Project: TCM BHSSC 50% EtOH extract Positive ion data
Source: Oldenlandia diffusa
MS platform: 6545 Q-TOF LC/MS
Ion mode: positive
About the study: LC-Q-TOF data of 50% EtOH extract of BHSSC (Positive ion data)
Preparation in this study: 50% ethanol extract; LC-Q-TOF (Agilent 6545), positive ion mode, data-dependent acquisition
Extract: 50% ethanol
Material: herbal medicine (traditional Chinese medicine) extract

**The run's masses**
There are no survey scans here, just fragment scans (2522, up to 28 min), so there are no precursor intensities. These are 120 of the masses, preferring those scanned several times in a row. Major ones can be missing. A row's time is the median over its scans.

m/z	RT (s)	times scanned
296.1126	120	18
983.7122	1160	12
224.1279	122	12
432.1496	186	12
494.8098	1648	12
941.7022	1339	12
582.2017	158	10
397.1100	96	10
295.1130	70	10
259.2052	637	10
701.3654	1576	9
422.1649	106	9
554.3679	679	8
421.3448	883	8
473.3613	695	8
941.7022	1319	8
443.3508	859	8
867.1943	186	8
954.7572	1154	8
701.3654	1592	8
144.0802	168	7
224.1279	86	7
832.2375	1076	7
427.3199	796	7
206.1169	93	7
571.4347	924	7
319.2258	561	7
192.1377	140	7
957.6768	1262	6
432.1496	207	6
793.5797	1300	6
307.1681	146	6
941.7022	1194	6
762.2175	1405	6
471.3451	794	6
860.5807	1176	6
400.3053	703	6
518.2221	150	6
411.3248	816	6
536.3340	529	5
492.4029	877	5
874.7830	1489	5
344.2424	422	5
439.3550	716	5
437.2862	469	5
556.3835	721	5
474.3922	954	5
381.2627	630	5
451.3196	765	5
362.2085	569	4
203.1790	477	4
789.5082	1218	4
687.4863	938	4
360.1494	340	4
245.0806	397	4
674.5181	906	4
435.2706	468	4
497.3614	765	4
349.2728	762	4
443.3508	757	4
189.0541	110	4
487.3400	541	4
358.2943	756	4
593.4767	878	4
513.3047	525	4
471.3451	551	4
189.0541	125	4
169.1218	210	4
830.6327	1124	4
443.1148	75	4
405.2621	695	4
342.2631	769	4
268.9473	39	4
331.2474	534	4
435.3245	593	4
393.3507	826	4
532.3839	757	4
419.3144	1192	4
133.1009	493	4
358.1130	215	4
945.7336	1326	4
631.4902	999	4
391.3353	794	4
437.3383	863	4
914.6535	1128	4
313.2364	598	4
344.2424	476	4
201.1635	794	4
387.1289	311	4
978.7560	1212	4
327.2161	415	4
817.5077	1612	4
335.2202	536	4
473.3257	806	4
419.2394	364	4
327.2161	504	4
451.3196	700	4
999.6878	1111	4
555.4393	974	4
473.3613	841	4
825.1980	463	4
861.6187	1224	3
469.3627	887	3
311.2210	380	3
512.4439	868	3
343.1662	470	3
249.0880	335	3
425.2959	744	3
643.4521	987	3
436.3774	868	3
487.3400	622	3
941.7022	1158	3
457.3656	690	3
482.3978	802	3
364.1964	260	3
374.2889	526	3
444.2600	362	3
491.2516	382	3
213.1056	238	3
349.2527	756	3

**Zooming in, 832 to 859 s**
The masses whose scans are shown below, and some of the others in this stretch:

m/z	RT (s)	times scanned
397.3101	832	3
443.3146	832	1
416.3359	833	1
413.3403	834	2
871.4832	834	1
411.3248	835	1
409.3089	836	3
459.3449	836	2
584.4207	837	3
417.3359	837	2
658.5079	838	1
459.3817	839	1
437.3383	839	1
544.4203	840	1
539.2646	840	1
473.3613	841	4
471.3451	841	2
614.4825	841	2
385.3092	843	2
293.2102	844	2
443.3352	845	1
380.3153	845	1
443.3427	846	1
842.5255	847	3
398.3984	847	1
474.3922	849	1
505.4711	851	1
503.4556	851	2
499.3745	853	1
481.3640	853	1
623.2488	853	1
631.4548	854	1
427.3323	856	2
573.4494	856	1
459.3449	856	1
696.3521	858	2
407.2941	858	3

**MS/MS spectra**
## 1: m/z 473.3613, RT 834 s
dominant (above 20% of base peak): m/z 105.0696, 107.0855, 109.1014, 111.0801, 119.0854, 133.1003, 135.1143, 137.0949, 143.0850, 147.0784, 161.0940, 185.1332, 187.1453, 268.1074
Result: C30H49O4+; most likely C30H48O4 as [M+H]+. No structure assigned.
Fragment ions: 105.0696 = C8H9+ | 107.0855 = C8H11+ | 109.1014 = C8H13+ | 111.0801 = C7H11O+ | 119.0854 = C9H11+ | 137.0949 = C9H13O+ | 143.0850 = C11H11+ | 185.1332 = C14H17+

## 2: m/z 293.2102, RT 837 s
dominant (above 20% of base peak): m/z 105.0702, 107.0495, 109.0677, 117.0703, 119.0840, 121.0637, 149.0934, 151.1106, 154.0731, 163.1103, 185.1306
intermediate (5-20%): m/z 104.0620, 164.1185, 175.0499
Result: Best ion formula, uncertain: C18H29O3+.
Fragment ions: 105.0702 = C8H9+ | 107.0495 = C7H7O+ | 117.0703 = C9H9+ | 119.0840 = C9H11+ | 121.0637 = C8H9O+ | 151.1106 = C10H15O+ | 163.1103 = C11H15O+

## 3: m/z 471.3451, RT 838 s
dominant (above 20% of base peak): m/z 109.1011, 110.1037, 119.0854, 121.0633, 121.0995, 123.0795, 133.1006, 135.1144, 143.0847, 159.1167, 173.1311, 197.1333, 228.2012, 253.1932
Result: C30H47O4+; most likely C30H46O4 as [M+H]+. No structure assigned.
Ranked candidates for C30H46O4 [M+H]+: enoxolone, CC1(C(=O)O)CCC2(C)CCC3(C)C(=CC(=O)C4C5(C)CCC(O)C(C)(C)C5CCC43C)C2C1 (0.08) | Orbifomitellic acid, CC(C)=CCCC(C)C1CCC2(C)C3=C(CCC12C)C1(C)CCC(O)C(C)(C(=O)O)C1CC3=O (in silico) (0.04) | not listed (0.88)
Fragment ions: 109.1011 = C8H13+ | 119.0854 = C9H11+ | 121.0633 = C8H9O+ | 123.0795 = C8H11O+ | 143.0847 = C11H11+ | 159.1167 = C12H15+ | 173.1311 = C13H17+ | 197.1333 = C15H17+ | 253.1932 = C19H25+

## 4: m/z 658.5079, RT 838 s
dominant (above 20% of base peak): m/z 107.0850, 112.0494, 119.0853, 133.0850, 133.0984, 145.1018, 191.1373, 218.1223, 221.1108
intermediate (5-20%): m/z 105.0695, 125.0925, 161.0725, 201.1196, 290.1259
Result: By mass alone: 145.1018 C11H13+, 119.0853 C9H11+, 107.0850 C8H11+, 105.0695 C8H9+. Formula: undetermined. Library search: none.

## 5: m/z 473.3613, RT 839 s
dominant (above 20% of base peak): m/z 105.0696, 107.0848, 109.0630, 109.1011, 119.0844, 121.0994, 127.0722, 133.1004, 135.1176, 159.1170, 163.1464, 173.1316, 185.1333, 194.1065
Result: C30H49O4+; most likely C30H48O4 as [M+H]+. No structure assigned.
Fragment ions: 105.0696 = C8H9+ | 107.0848 = C8H11+ | 109.0630 = C7H9O+ | 109.1011 = C8H13+ | 119.0844 = C9H11+ | 135.1176 = C10H15+ | 159.1170 = C12H15+ | 163.1464 = C12H19+ | 173.1316 = C13H17+ | 185.1333 = C14H17+

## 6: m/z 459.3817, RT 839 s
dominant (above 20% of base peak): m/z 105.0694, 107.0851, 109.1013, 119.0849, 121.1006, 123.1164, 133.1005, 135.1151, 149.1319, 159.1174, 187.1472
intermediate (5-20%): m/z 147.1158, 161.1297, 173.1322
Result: C30H51O3+; most likely C30H50O3 as [M+H]+. No structure assigned.
Fragment ions: 105.0694 = C8H9+ | 107.0851 = C8H11+ | 109.1013 = C8H13+ | 119.0849 = C9H11+ | 123.1164 = C9H15+ | 135.1151 = C10H15+ | 147.1158 = C11H15+ | 149.1319 = C11H17+ | 159.1174 = C12H15+ | 173.1322 = C13H17+ | 187.1472 = C14H19+

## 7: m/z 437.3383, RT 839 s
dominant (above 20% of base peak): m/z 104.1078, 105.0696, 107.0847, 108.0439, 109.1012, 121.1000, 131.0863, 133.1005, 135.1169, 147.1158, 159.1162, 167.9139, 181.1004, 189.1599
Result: By mass alone: 159.1162 C12H15+, 135.1169 C10H15+, 109.1012 C8H13+, 105.0696 C8H9+, 104.1078 C5H14NO+. Commonly read as 104.1078 (choline), though other structures fit. Candidate ion formulas, none certain: C25H45N2O4+ 0.25. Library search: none.

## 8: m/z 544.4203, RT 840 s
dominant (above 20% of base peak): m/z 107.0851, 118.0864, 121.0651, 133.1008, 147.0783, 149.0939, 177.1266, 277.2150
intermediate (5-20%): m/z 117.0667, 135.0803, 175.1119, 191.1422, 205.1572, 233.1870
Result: By mass alone: 118.0864 C5H12NO2+, 107.0851 C8H11+. Formula: undetermined. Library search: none.

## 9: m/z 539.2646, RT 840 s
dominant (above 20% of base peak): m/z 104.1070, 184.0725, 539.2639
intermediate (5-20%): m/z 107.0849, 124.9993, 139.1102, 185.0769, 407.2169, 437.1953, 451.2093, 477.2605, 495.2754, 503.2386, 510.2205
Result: Mass differences fit 2 H2O to 503.2386, CO2 to 495.2754. By mass alone: 104.1070 C5H14NO+. Commonly read as 104.1070 (choline), though other structures fit. Formula: undetermined. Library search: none.

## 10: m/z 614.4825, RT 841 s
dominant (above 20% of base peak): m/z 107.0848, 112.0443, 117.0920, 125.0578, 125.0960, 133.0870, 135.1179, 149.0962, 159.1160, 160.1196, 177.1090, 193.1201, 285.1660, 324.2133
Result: By mass alone: 117.0920 C6H13O2+. Formula: undetermined. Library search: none.

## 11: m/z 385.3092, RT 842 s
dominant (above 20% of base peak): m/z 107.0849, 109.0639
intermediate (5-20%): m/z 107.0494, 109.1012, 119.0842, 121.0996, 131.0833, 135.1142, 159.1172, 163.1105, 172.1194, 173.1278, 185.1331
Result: Candidate ion formulas, none certain: C26H41O2+ 0.73; C21H41N2O4+ 0.18. Under C26H41O2+: peaks explained: 185.1331 C14H17+, 163.1105 C11H15O+, 159.1172 C12H15+, 119.0842 C9H11+, 109.1012 C8H13+, 109.0639 C7H9O+, 107.0849 C8H11+, 107.0494 C7H7O+. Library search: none.

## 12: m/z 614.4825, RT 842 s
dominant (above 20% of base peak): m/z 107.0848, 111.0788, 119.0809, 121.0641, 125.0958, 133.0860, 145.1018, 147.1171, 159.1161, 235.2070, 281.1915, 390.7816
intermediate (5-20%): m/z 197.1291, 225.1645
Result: By mass alone: 159.1161 C12H15+, 147.1171 C11H15+, 145.1018 C11H13+. Formula: undetermined. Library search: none.

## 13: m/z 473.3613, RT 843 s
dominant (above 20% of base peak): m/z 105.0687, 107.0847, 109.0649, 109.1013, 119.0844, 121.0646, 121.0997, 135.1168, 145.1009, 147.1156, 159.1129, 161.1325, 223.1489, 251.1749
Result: C30H49O4+; most likely C30H48O4 as [M+H]+. No structure assigned.
Fragment ions: 105.0687 = C8H9+ | 107.0847 = C8H11+ | 109.0649 = C7H9O+ | 109.1013 = C8H13+ | 119.0844 = C9H11+ | 121.0646 = C8H9O+ | 135.1168 = C10H15+ | 145.1009 = C11H13+ | 147.1156 = C11H15+ | 161.1325 = C12H17+ | 223.1489 = C17H19+

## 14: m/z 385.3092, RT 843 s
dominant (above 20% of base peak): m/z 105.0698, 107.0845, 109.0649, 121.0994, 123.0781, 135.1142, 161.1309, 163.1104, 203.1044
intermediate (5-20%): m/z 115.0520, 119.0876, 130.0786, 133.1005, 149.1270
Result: Best ion formula, uncertain: C26H41O2+.
Fragment ions: 105.0698 = C8H9+ | 107.0845 = C8H11+ | 109.0649 = C7H9O+ | 161.1309 = C12H17+ | 163.1104 = C11H15O+ | 203.1044 = C13H15O2+

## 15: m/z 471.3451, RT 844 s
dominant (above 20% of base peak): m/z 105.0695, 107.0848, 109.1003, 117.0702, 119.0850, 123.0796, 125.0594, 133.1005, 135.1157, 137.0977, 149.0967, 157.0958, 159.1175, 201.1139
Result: The ion is C30H47O4+. Class: Prenol lipids.
Fragment ions: 105.0695 = C8H9+ | 107.0848 = C8H11+ | 109.1003 = C8H13+ | 117.0702 = C9H9+ | 119.0850 = C9H11+ | 123.0796 = C8H11O+ | 125.0594 = C7H9O2+ | 135.1157 = C10H15+ | 149.0967 = C10H13O+ | 159.1175 = C12H15+

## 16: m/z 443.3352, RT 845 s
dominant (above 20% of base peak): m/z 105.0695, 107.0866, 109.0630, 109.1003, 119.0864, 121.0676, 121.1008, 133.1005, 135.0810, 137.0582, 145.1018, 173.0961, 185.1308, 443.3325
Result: By mass alone: 145.1018 C11H13+, 135.0810 C9H11O+, 105.0695 C8H9+. Formula: undetermined. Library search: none.

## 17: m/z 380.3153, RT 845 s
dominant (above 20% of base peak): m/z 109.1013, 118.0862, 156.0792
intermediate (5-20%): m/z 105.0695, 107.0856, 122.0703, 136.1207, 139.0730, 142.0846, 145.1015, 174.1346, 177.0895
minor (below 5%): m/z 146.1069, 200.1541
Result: A weak lead: FA 18:2 amide of norvaline, C23H41NO3, [M+H]+.
Fragment ions: 105.0695 = C8H9+ | 107.0856 = C8H11+ | 109.1013 = C8H13+ | 118.0862 = C5H12NO2+ | 142.0846 = C7H12NO2+ | 145.1015 = C11H13+ | 156.0792 = C11H10N+ | 177.0895 = C11H13O2+

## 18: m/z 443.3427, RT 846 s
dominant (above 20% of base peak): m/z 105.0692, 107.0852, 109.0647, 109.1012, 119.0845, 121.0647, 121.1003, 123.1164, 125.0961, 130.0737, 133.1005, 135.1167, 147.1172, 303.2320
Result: By mass alone: 147.1172 C11H15+, 135.1167 C10H15+, 123.1164 C9H15+, 109.1012 C8H13+, 107.0852 C8H11+. Formula: undetermined. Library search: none.

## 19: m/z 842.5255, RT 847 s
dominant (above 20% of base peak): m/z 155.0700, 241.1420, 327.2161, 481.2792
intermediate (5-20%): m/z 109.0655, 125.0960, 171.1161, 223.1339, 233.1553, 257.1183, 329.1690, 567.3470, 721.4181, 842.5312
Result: By mass alone: 109.0655 C7H9O+. Formula: undetermined. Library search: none.

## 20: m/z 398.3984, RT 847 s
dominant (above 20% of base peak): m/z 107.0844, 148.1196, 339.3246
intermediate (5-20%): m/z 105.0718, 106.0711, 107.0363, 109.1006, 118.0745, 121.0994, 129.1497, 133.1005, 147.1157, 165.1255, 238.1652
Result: Mass differences fit C3H9N to 339.3246. Candidate ion formulas, none certain: C25H52NO2+ 0.61. Top candidate: [M+H]+ of C25H51NO2. Under C25H52NO2+: peaks explained: 339.3246 C22H43O2+, 165.1255 C11H17O+, 147.1157 C11H15+, 109.1006 C8H13+, 107.0844 C8H11+. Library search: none.

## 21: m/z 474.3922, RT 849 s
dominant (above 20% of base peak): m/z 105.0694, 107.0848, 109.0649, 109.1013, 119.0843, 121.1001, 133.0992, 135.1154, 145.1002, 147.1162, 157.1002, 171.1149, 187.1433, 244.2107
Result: Best ion formula, uncertain: C30H52NO3+.
Fragment ions: 105.0694 = C8H9+ | 107.0848 = C8H11+ | 109.0649 = C7H9O+ | 109.1013 = C8H13+ | 119.0843 = C9H11+ | 135.1154 = C10H15+ | 145.1002 = C11H13+ | 147.1162 = C11H15+ | 157.1002 = C12H13+ | 171.1149 = C13H15+

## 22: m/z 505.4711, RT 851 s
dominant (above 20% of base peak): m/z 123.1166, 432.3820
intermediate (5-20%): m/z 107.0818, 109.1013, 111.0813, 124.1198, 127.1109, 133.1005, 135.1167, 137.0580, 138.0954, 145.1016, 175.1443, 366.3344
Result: By mass alone: 145.1016 C11H13+, 135.1167 C10H15+, 123.1166 C9H15+, 111.0813 C7H11O+, 109.1013 C8H13+. Candidate ion formulas, none certain: C32H61N2O2+ 0.48. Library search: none.

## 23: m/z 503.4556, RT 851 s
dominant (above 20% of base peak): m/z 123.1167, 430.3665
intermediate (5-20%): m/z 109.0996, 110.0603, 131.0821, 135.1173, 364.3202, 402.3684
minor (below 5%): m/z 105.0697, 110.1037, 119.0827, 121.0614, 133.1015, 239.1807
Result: Candidate ion formulas, none certain: C32H59N2O2+ 0.60. Top candidate: [M+H]+ of C32H58N2O2. Under C32H59N2O2+: fragment formulas: 430.3665 C28H48NO2+, 402.3684 C27H48NO+, 364.3202 C23H42NO2+, 239.1807 C18H23+, 135.1173 C10H15+, 131.0821 C5H11N2O2+, 123.1167 C9H15+, 110.0603 C6H8NO+, 109.0996 C8H13+, 105.0697 C8H9+. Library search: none.

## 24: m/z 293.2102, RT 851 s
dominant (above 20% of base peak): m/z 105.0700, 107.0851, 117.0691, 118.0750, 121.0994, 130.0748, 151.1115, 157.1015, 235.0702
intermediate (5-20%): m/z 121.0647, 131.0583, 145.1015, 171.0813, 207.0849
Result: Best ion formula, uncertain: C18H29O3+. Another ion of the same compound would help confirm this.
Fragment ions: 105.0700 = C8H9+ | 107.0851 = C8H11+ | 117.0691 = C9H9+ | 121.0647 = C8H9O+ | 145.1015 = C11H13+ | 151.1115 = C10H15O+ | 157.1015 = C12H13+

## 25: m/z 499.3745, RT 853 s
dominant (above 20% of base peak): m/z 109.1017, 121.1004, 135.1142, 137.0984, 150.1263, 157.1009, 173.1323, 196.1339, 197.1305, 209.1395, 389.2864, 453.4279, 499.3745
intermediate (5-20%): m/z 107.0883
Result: By mass alone: 173.1323 C13H17+, 157.1009 C12H13+, 109.1017 C8H13+. Candidate ion formulas, none certain: C27H51N2O6+ 0.22. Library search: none.

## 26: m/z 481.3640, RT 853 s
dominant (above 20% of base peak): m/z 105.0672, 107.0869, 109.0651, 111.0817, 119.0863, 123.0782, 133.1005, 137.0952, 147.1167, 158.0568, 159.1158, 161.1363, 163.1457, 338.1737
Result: By mass alone: 147.1167 C11H15+, 119.0863 C9H11+. Candidate ion formulas, none certain: C30H50NaO3+ 0.10. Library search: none.

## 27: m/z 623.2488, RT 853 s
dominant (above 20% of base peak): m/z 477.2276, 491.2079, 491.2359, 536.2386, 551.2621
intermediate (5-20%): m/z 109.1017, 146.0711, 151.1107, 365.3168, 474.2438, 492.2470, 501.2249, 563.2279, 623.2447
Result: Mass differences fit C2H4O2 to 563.2279, C5H8O4 to 491.2079. By mass alone: 109.1017 C8H13+. Formula: undetermined. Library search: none.

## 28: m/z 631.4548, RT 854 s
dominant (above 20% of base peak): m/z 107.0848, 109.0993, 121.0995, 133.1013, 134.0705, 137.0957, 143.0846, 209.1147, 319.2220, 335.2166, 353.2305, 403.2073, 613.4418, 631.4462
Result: Best ion formula, uncertain: C38H63O7+.
Fragment ions: 107.0848 = C8H11+ | 137.0957 = C9H13O+ | 143.0846 = C11H11+ | 209.1147 = C12H17O3+ | 353.2305 = C20H33O5+ | 403.2073 = C23H31O6+ | 613.4418 = C38H61O6+ loss of H2O

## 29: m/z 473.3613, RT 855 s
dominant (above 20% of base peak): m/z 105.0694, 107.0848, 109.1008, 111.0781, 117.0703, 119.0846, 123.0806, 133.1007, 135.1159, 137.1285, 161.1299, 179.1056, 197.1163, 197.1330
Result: C30H49O4+; most likely C30H48O4 as [M+H]+. No structure assigned.
Fragment ions: 105.0694 = C8H9+ | 107.0848 = C8H11+ | 109.1008 = C8H13+ | 117.0703 = C9H9+ | 119.0846 = C9H11+ | 123.0806 = C8H11O+ | 135.1159 = C10H15+ | 179.1056 = C11H15O2+ | 197.1163 = C11H17O3+ | 197.1330 = C15H17+

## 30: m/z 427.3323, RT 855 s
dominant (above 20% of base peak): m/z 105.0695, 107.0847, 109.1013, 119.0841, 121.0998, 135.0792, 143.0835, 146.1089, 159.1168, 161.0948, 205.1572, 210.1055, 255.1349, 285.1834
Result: By mass alone: 159.1168 C12H15+, 109.1013 C8H13+, 105.0695 C8H9+. Candidate ion formulas, none certain: C27H43N2O2+ 0.36. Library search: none.

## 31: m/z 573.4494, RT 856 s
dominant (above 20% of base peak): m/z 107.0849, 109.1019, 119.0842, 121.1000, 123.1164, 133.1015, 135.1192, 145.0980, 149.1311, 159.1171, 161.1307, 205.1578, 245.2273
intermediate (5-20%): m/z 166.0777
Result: Best ion formula, uncertain: C36H61O5+.
Fragment ions: 107.0849 = C8H11+ | 109.1019 = C8H13+ | 119.0842 = C9H11+ | 123.1164 = C9H15+ | 149.1311 = C11H17+ | 159.1171 = C12H15+ | 161.1307 = C12H17+ | 205.1578 = C14H21O+ | 245.2273 = C18H29+

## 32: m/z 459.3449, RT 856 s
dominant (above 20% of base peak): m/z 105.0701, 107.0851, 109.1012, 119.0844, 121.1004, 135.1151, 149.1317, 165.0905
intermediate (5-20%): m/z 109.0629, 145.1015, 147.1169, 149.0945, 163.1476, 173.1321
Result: Best ion formula, uncertain: C29H47O4+.
Fragment ions: 105.0701 = C8H9+ | 107.0851 = C8H11+ | 109.1012 = C8H13+ | 119.0844 = C9H11+ | 135.1151 = C10H15+ | 145.1015 = C11H13+ | 147.1169 = C11H15+ | 149.0945 = C10H13O+ | 149.1317 = C11H17+ | 163.1476 = C12H19+ | 165.0905 = C10H13O2+ | 173.1321 = C13H17+

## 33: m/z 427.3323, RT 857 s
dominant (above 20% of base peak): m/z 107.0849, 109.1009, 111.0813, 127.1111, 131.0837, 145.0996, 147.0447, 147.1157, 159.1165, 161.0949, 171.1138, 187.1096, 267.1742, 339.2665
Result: Candidate ion formulas, none certain: C27H43N2O2+ 0.51. Top candidate: [M+H]+ of C27H42N2O2. Under C27H43N2O2+: assigned product ions: 339.2665 C24H35O+, 267.1742 C19H23O+, 187.1096 C13H15O+, 161.0949 C11H13O+, 159.1165 C12H15+, 147.1157 C11H15+, 147.0447 C9H7O2+, 145.0996 C11H13+, 131.0837 C10H11+, 127.1111 C8H15O+, 111.0813 C7H11O+, 109.1009 C8H13+, 107.0849 C8H11+. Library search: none.

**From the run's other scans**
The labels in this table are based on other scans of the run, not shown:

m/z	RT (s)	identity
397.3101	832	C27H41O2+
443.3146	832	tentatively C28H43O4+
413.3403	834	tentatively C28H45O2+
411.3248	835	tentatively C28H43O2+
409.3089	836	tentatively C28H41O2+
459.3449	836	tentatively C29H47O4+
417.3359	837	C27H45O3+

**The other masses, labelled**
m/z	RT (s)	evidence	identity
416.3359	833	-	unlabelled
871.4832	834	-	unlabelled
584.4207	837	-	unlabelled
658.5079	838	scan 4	unlabelled
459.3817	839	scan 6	probably C30H50O3 [M+H]+
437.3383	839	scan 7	unlabelled
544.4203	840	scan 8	unlabelled
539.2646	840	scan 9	unlabelled
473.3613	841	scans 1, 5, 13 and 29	probably C30H48O4 [M+H]+
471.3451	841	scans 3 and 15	probably C30H46O4 [M+H]+
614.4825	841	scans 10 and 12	unlabelled
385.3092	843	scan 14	tentatively C26H41O2+
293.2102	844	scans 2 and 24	tentatively C18H29O3+
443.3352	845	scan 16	unlabelled
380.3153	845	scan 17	tentatively FA 18:2 amide of norvaline, C23H41NO3 [M+H]+
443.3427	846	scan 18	unlabelled
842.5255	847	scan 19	unlabelled
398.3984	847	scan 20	unlabelled
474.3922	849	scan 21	tentatively C30H52NO3+
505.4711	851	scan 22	unlabelled
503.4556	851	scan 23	unlabelled
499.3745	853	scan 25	unlabelled
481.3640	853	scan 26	unlabelled
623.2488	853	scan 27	unlabelled
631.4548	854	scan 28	tentatively C38H63O7+
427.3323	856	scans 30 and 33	unlabelled
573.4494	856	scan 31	tentatively C36H61O5+
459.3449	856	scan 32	tentatively C29H47O4+
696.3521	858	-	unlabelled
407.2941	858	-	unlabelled